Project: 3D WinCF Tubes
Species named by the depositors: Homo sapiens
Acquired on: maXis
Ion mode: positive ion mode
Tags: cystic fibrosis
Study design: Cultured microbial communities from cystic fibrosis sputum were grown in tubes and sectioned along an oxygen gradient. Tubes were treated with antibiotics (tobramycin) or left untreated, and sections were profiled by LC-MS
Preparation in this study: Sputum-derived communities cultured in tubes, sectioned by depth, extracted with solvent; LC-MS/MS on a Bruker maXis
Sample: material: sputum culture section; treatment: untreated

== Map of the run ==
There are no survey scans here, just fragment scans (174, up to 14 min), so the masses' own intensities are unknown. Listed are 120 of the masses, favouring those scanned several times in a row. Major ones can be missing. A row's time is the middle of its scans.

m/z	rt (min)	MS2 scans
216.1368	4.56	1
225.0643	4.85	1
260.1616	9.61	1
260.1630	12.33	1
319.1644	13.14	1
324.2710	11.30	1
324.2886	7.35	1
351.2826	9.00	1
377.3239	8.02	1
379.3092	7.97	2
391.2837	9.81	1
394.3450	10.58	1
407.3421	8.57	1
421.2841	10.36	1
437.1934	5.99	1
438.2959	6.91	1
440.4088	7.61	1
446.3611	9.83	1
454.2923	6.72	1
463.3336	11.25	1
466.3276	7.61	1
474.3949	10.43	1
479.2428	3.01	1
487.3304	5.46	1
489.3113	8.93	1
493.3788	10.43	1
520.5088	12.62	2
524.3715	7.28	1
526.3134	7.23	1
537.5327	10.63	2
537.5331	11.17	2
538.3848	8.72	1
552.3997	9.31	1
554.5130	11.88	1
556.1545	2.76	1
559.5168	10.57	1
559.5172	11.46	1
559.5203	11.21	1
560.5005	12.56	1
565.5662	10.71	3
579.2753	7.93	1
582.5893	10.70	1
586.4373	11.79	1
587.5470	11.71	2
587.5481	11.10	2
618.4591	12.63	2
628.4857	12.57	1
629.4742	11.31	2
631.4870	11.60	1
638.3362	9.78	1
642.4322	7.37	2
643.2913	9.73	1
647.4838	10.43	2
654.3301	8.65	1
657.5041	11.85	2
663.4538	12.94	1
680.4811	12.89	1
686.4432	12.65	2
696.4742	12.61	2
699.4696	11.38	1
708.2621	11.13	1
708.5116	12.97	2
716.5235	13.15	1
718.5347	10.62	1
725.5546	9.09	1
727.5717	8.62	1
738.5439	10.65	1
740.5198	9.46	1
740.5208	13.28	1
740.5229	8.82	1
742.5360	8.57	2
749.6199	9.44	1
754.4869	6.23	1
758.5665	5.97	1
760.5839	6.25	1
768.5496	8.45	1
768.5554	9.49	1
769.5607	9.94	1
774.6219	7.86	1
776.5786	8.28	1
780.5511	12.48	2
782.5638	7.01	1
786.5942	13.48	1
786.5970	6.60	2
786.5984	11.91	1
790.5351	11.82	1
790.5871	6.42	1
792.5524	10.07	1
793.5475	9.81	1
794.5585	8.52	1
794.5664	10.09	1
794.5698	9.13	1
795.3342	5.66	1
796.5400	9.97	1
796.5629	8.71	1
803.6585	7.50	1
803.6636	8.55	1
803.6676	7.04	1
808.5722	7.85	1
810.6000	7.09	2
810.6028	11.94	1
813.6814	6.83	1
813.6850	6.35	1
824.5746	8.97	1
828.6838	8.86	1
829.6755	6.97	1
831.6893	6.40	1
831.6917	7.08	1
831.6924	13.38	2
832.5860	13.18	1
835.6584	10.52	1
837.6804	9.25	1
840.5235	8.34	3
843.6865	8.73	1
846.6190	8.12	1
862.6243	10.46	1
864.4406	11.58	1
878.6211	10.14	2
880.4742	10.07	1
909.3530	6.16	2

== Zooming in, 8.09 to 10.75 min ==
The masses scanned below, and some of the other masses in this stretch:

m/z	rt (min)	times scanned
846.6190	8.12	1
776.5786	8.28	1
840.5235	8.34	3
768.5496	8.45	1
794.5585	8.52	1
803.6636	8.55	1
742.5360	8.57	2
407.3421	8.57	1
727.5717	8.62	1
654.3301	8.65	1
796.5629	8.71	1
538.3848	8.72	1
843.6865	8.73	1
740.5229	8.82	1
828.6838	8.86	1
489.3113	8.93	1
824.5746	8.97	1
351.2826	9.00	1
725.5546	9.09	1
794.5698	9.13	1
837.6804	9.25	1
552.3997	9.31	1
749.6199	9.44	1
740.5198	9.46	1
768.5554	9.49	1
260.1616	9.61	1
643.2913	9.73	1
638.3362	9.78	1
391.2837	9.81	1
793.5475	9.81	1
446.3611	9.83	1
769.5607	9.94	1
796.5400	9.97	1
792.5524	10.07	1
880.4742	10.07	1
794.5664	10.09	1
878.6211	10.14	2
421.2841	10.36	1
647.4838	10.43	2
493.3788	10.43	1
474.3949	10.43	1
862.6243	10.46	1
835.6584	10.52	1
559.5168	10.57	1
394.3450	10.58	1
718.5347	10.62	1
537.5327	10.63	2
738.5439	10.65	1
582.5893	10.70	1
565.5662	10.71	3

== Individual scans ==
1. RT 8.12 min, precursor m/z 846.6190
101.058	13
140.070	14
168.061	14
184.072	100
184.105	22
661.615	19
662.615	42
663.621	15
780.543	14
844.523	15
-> Likely the lipid PS 40:1 (C46H88NO10P, [M+H]+). Estimated probability 0.74.
Peak formulas, by exact mass: 140.070 C7H10NO2+; 661.615 C43H81O4+; 662.615 C39H85NO4P+

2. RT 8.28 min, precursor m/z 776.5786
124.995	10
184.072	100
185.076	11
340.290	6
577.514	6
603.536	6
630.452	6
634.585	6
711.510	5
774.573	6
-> Likely the lipid PC 34:1;O (C42H82NO9P, [M+H]+). Estimated probability 0.74.
Peak formulas, by exact mass: 577.514 C37H69O4+; 603.536 C39H71O4+

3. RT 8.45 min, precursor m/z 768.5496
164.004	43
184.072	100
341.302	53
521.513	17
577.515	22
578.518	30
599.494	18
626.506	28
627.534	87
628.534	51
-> Ion formula probably C43H79NO8P+. Estimated probability 0.89. Class: Glycerophospholipids.
Peak formulas, by exact mass: 341.302 C21H41O3+; 577.515 C37H69O4+; 627.534 C41H71O4+

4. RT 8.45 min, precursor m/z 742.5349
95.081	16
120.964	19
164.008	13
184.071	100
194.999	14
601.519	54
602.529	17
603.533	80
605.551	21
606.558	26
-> Ion formula probably C41H77NO8P+. Estimated probability 0.84. Class: Glycerophospholipids.
Peak formulas, by exact mass: 601.519 C39H69O4+; 603.533 C39H71O4+; 605.551 C39H73O4+

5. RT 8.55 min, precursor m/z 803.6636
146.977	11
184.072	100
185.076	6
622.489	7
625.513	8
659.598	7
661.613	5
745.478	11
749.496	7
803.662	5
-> Tentatively the lipid SM 40:1;O3 (C45H91N2O7P, [M+H]+). Estimated probability 0.63.

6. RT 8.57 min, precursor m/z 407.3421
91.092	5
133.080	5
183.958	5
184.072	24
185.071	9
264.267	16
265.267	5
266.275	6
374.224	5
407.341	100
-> Formula: undetermined. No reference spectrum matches.

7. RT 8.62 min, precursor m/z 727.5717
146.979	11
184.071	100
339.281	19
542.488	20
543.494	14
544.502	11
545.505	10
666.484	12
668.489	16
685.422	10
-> Ion C41H80N2O6P+, likely [M+H]+ of C41H79N2O6P; structure open. Estimated probability 0.74.

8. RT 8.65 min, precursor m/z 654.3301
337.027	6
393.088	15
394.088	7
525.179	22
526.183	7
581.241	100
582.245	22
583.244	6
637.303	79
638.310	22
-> Ion formula probably C33H54NO8P2+. This spectrum alone may not be enough to confirm it. Estimated probability 0.64.
Peak formulas, by exact mass: 525.179 C25H35O8P2+; 581.241 C29H43O8P2+; 637.303 C33H51O8P2+
Ranked candidates for C33H50O8P2 [M+NH4]+: 0.30 CC(C)(C)c1ccc(OP2(=O)OCC3(CO2)COP(=O)(Oc2ccc(C(C)(C)C)cc2C(C)(C)C)OC3)c(C(C)(C)C)c1; 0.70 other

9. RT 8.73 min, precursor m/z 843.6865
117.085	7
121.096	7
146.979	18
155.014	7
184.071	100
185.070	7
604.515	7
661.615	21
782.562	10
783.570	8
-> Ion formula probably C48H96N2O7P+. A better scan would help confirm this.

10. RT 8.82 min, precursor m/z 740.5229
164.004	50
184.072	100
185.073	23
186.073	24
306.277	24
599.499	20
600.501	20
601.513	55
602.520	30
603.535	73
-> Ion formula probably C41H75NO8P+. Estimated probability 0.57. Class: Glycerophospholipids.
Peak formulas, by exact mass: 306.277 C20H36NO+; 599.499 C39H67O4+; 603.535 C39H71O4+

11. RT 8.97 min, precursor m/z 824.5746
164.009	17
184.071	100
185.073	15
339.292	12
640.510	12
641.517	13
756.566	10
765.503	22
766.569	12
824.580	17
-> Ion formula probably C46H83NO9P+. A better scan would help confirm this.

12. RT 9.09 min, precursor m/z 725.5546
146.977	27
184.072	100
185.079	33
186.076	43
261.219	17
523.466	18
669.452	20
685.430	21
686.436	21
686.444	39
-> Ion formula probably C41H78N2O6P+. A better scan would help confirm this.

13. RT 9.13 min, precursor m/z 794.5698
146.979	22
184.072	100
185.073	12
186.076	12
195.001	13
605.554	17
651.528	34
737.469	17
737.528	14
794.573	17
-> Ion formula probably C45H81NO8P+. Estimated probability 0.74. Class: Glycerophospholipids.
Peak formulas, by exact mass: 605.554 C39H73O4+; 794.573 C45H81NO8P+ precursor

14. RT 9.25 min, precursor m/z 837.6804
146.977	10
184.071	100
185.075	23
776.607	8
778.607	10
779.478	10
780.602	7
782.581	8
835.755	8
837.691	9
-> Ion formula probably C49H94N2O6P+. Much of the strong signal is not assigned to this ion.

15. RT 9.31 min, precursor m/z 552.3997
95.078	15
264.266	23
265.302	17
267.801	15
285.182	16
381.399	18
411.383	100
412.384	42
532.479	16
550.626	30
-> Ion formula probably C28H59NO7P+.

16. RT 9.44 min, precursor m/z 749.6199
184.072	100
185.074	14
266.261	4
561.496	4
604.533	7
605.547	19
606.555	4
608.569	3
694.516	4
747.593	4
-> Tentatively the lipid PC O-33:1 (C41H82NO7P, [M+NH4]+). Estimated probability 0.57.
Peak formulas, by exact mass: 606.555 C35H77NO4P+

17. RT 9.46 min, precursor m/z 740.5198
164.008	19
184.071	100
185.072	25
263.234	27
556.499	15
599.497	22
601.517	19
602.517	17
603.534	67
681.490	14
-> Ion formula probably C41H75NO8P+. Estimated probability 0.81. Class: Glycerophospholipids.
Peak formulas, by exact mass: 263.234 C18H31O+; 601.517 C39H69O4+; 603.534 C39H71O4+

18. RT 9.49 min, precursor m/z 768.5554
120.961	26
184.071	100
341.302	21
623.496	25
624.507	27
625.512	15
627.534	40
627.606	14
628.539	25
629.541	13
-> Ion formula probably C43H79NO8P+. Estimated probability 0.87. Class: Glycerophospholipids.
Peak formulas, by exact mass: 341.302 C21H41O3+; 624.507 C37H71NO4P+; 627.534 C41H71O4+; 628.539 C37H75NO4P+

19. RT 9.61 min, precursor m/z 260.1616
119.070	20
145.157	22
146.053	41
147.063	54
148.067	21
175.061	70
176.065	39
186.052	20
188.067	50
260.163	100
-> By mass alone: 145.157 C9H21O+, 119.070 C5H11O3+. Formula: undetermined. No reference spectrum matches.

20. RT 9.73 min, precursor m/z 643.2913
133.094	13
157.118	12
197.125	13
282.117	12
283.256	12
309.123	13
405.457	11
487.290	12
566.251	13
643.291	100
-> Ion C33H50NaO7P2+, likely [M+Na]+ of C33H50O7P2; structure open. This ion alone may not settle the call. Estimated probability 0.74.

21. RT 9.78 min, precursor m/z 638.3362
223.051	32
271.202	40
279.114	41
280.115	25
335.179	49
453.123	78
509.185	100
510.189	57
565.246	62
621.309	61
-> Elutes with scan 20, and together they fit one molecule, C33H50O7P2, as [M+Na]+ there and [M+NH4]+ here. The ion is then C33H54NO7P2+.
Peak formulas, by exact mass: 223.051 C11H12O3P+; 335.179 C26H23+; 453.123 C21H27O7P2+; 509.185 C25H35O7P2+; 565.246 C29H43O7P2+; 621.309 C33H51O7P2+

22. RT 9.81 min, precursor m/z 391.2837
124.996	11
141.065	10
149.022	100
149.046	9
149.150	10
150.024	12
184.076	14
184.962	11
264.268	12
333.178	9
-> Ion C24H39O4+, likely [M+H]+ of C24H38O4; structure open. Estimated probability 0.90. Class: Benzene and substituted derivatives.
Peak formulas, by exact mass: 149.022 C8H5O3+
Ranked candidates for C24H38O4 [M+H]+: 0.07 2-O-octan-3-yl 1-O-octyl benzene-1,2-dicarboxylate, CCCCCCCCOC(=O)c1ccccc1C(=O)OC(CC)CCCCC; 0.05 Dioctyl Phthalate, CCCCCCCCOC(=O)c1ccccc1C(=O)OCCCCCCCC; 0.04 2-hexadecoxycarbonylbenzoic acid, CCCCCCCCCCCCCCCCOC(=O)c1ccccc1C(=O)O; 0.84 other

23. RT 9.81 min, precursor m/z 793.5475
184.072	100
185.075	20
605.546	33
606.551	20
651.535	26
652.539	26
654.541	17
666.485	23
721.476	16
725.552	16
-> Ion C44H78N2O8P+, likely [M+NH4]+ of C44H74NO8P; structure open. A better scan would help confirm this. Estimated probability 0.70.
Peak formulas, by exact mass: 652.539 C39H75NO4P+; 666.485 C38H69NO6P+; 721.476 C41H70O8P+

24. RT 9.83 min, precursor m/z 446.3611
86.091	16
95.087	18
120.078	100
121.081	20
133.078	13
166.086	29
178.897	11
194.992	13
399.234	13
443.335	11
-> Ion C28H48NO3+, likely [M+H]+ of C28H47NO3; structure open.

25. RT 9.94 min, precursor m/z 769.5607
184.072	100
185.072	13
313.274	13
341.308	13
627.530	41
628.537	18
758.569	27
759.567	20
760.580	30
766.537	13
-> Precursor loses C2H8NO4P to 628.537. Formula: undetermined. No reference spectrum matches.

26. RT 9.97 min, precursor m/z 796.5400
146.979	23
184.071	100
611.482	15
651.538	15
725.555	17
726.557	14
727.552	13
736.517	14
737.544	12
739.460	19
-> Ion formula probably C42H80NNaO9P+. This ion alone may not settle the call. Estimated probability 0.54.
Peak formulas, by exact mass: 736.517 C40H76NNaO7P+; 737.544 C41H79NaO7P+

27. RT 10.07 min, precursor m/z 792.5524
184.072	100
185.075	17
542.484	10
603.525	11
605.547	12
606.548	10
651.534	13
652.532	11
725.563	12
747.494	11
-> Ion formula probably C45H79NO8P+. Estimated probability 0.76. Class: Glycerophospholipids.
Peak formulas, by exact mass: 605.547 C39H73O4+; 651.534 C43H71O4+; 747.494 C43H72O8P+

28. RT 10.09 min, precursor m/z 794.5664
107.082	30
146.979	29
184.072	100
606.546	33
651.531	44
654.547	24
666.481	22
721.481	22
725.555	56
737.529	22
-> Ion C45H81NO8P+, likely [M+H-H2O]+ of C45H82NO9P; structure open. Estimated probability 0.74. Class: Glycerophospholipids.
Peak formulas, by exact mass: 606.546 C38H72NO4+; 666.481 C38H69NO6P+; 721.481 C41H70O8P+

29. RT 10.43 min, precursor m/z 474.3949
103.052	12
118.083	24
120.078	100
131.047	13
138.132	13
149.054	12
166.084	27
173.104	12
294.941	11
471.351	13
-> Ion C30H52NO3+, likely [M+H]+ of C30H51NO3; structure open. Estimated probability 0.88. Class: Carboxylic acids and derivatives.
Peak formulas, by exact mass: 131.047 C9H7O+; 166.084 C9H12NO2+
Ranked candidates for C30H51NO3 [M+H]+: 0.08 Phe-C21:0, CCCCCCCCCCCCCCCCCCCCC(=O)NC(Cc1ccccc1)C(=O)O (in silico); 0.03 propan-2-yl (2S)-2-(octadecanoylamino)-3-phenylpropanoate, CCCCCCCCCCCCCCCCCC(=O)NC(Cc1ccccc1)C(=O)OC(C)C; 0.89 other

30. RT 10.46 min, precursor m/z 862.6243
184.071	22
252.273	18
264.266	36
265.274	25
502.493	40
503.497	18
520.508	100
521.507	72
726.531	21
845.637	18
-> Likely the lipid Hex2Cer 34:1;O2 (C46H87NO13, [M+H]+). Estimated probability 0.82.
Peak formulas, by exact mass: 264.266 C18H34N+; 502.493 C34H64NO+; 520.508 C34H66NO2+; 726.531 C37H76NO12+

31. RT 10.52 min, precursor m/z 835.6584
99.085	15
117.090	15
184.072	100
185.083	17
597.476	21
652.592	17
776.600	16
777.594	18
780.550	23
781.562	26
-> Ion formula probably C47H93N2NaO6P+. This ion alone may not settle the call. Estimated probability 0.84.
Peak formulas, by exact mass: 117.090 C6H13O2+

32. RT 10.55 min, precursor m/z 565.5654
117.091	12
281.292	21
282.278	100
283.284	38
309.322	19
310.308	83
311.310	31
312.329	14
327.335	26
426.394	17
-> [M+H]+ of C36H72N2O2; a weak lead is N-[2-(hexadecanoylamino)ethyl]octadecanamide, CCCCCCCCCCCCCCCCCC(=O)NCCNC(=O)CCCCCCCCCCCCCCC or something close to it. A better scan would help confirm this. Estimated probability 0.69.
Peak formulas, by exact mass: 117.091 C6H13O2+; 281.292 C18H37N2+; 282.278 C18H36NO+; 310.308 C20H40NO+; 327.335 C20H43N2O+

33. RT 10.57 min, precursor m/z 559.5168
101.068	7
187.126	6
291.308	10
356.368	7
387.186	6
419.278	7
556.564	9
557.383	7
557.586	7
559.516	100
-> Ion formula probably C34H68N2NaO2+. This ion alone may not settle the call.

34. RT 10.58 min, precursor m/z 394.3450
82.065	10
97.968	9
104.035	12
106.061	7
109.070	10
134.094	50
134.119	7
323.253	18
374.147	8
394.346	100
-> Ion formula probably C28H44N+. A better scan would help confirm this.

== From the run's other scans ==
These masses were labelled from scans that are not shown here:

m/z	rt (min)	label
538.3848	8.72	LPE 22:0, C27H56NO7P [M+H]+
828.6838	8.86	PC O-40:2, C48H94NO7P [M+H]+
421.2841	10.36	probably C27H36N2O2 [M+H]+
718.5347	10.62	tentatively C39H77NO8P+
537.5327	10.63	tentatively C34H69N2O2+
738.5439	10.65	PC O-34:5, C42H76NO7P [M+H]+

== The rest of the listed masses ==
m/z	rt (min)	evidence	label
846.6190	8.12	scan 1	likely PS 40:1, C46H88NO10P [M+H]+
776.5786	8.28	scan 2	likely PC 34:1;O, C42H82NO9P [M+H]+
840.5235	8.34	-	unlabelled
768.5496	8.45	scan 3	tentatively C43H79NO8P+
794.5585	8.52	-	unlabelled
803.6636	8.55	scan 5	tentatively SM 40:1;O3, C45H91N2O7P [M+H]+
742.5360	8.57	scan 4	tentatively C41H77NO8P+
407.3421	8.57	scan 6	unlabelled
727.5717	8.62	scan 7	probably C41H79N2O6P [M+H]+
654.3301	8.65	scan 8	tentatively C33H54NO8P2+
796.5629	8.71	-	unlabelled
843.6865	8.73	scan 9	tentatively C48H96N2O7P+
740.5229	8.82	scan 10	tentatively C41H75NO8P+
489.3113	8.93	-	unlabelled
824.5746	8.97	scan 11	tentatively C46H83NO9P+
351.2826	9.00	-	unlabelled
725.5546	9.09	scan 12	tentatively C41H78N2O6P+
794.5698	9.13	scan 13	tentatively C45H81NO8P+
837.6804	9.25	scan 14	tentatively C49H94N2O6P+ (the spectrum may be mixed)
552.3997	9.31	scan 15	tentatively C28H59NO7P+
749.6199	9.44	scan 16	tentatively PC O-33:1, C41H82NO7P [M+NH4]+
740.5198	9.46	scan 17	tentatively C41H75NO8P+
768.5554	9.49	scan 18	tentatively C43H79NO8P+
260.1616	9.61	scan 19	unlabelled
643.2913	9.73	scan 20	probably C33H50O7P2 [M+Na]+
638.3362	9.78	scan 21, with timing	probably [M+NH4]+ of the molecule that gives 643.2913 (C33H50O7P2)
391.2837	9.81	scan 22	probably C24H38O4 [M+H]+
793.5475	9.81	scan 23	probably C44H74NO8P [M+NH4]+
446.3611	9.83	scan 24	probably C28H47NO3 [M+H]+
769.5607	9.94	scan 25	unlabelled
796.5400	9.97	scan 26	tentatively C42H80NNaO9P+
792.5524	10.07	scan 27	tentatively C45H79NO8P+
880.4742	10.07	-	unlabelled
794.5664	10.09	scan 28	probably C45H82NO9P [M+H-H2O]+
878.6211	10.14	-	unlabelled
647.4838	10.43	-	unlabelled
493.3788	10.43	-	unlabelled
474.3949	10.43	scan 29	probably C30H51NO3 [M+H]+
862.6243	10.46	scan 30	likely Hex2Cer 34:1;O2, C46H87NO13 [M+H]+
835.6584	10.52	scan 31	tentatively C47H93N2NaO6P+
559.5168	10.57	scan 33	tentatively C34H68N2NaO2+
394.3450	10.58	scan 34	tentatively C28H44N+
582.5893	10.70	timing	probably [M+NH4]+ of the molecule that gives 565.5662 (tentatively N-[2-(hexadecanoylamino)ethyl]octadecanamide or an isomer), usually a lab contaminant
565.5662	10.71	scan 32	tentatively N-[2-(hexadecanoylamino)ethyl]octadecanamide or an isomer, C36H72N2O2 [M+H]+, usually a lab contaminant

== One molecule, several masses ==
- At 9.73 min, 2 masses probably come from one molecule, C33H50O7P2: 643.2913 [M+Na]+ and 638.3362 [M+NH4]+.
- At 10.71 min, 2 masses probably come from one molecule, tentatively N-[2-(hexadecanoylamino)ethyl]octadecanamide or an isomer (C36H72N2O2), usually a lab contaminant: 565.5662 [M+H]+ and 582.5893 [M+NH4]+.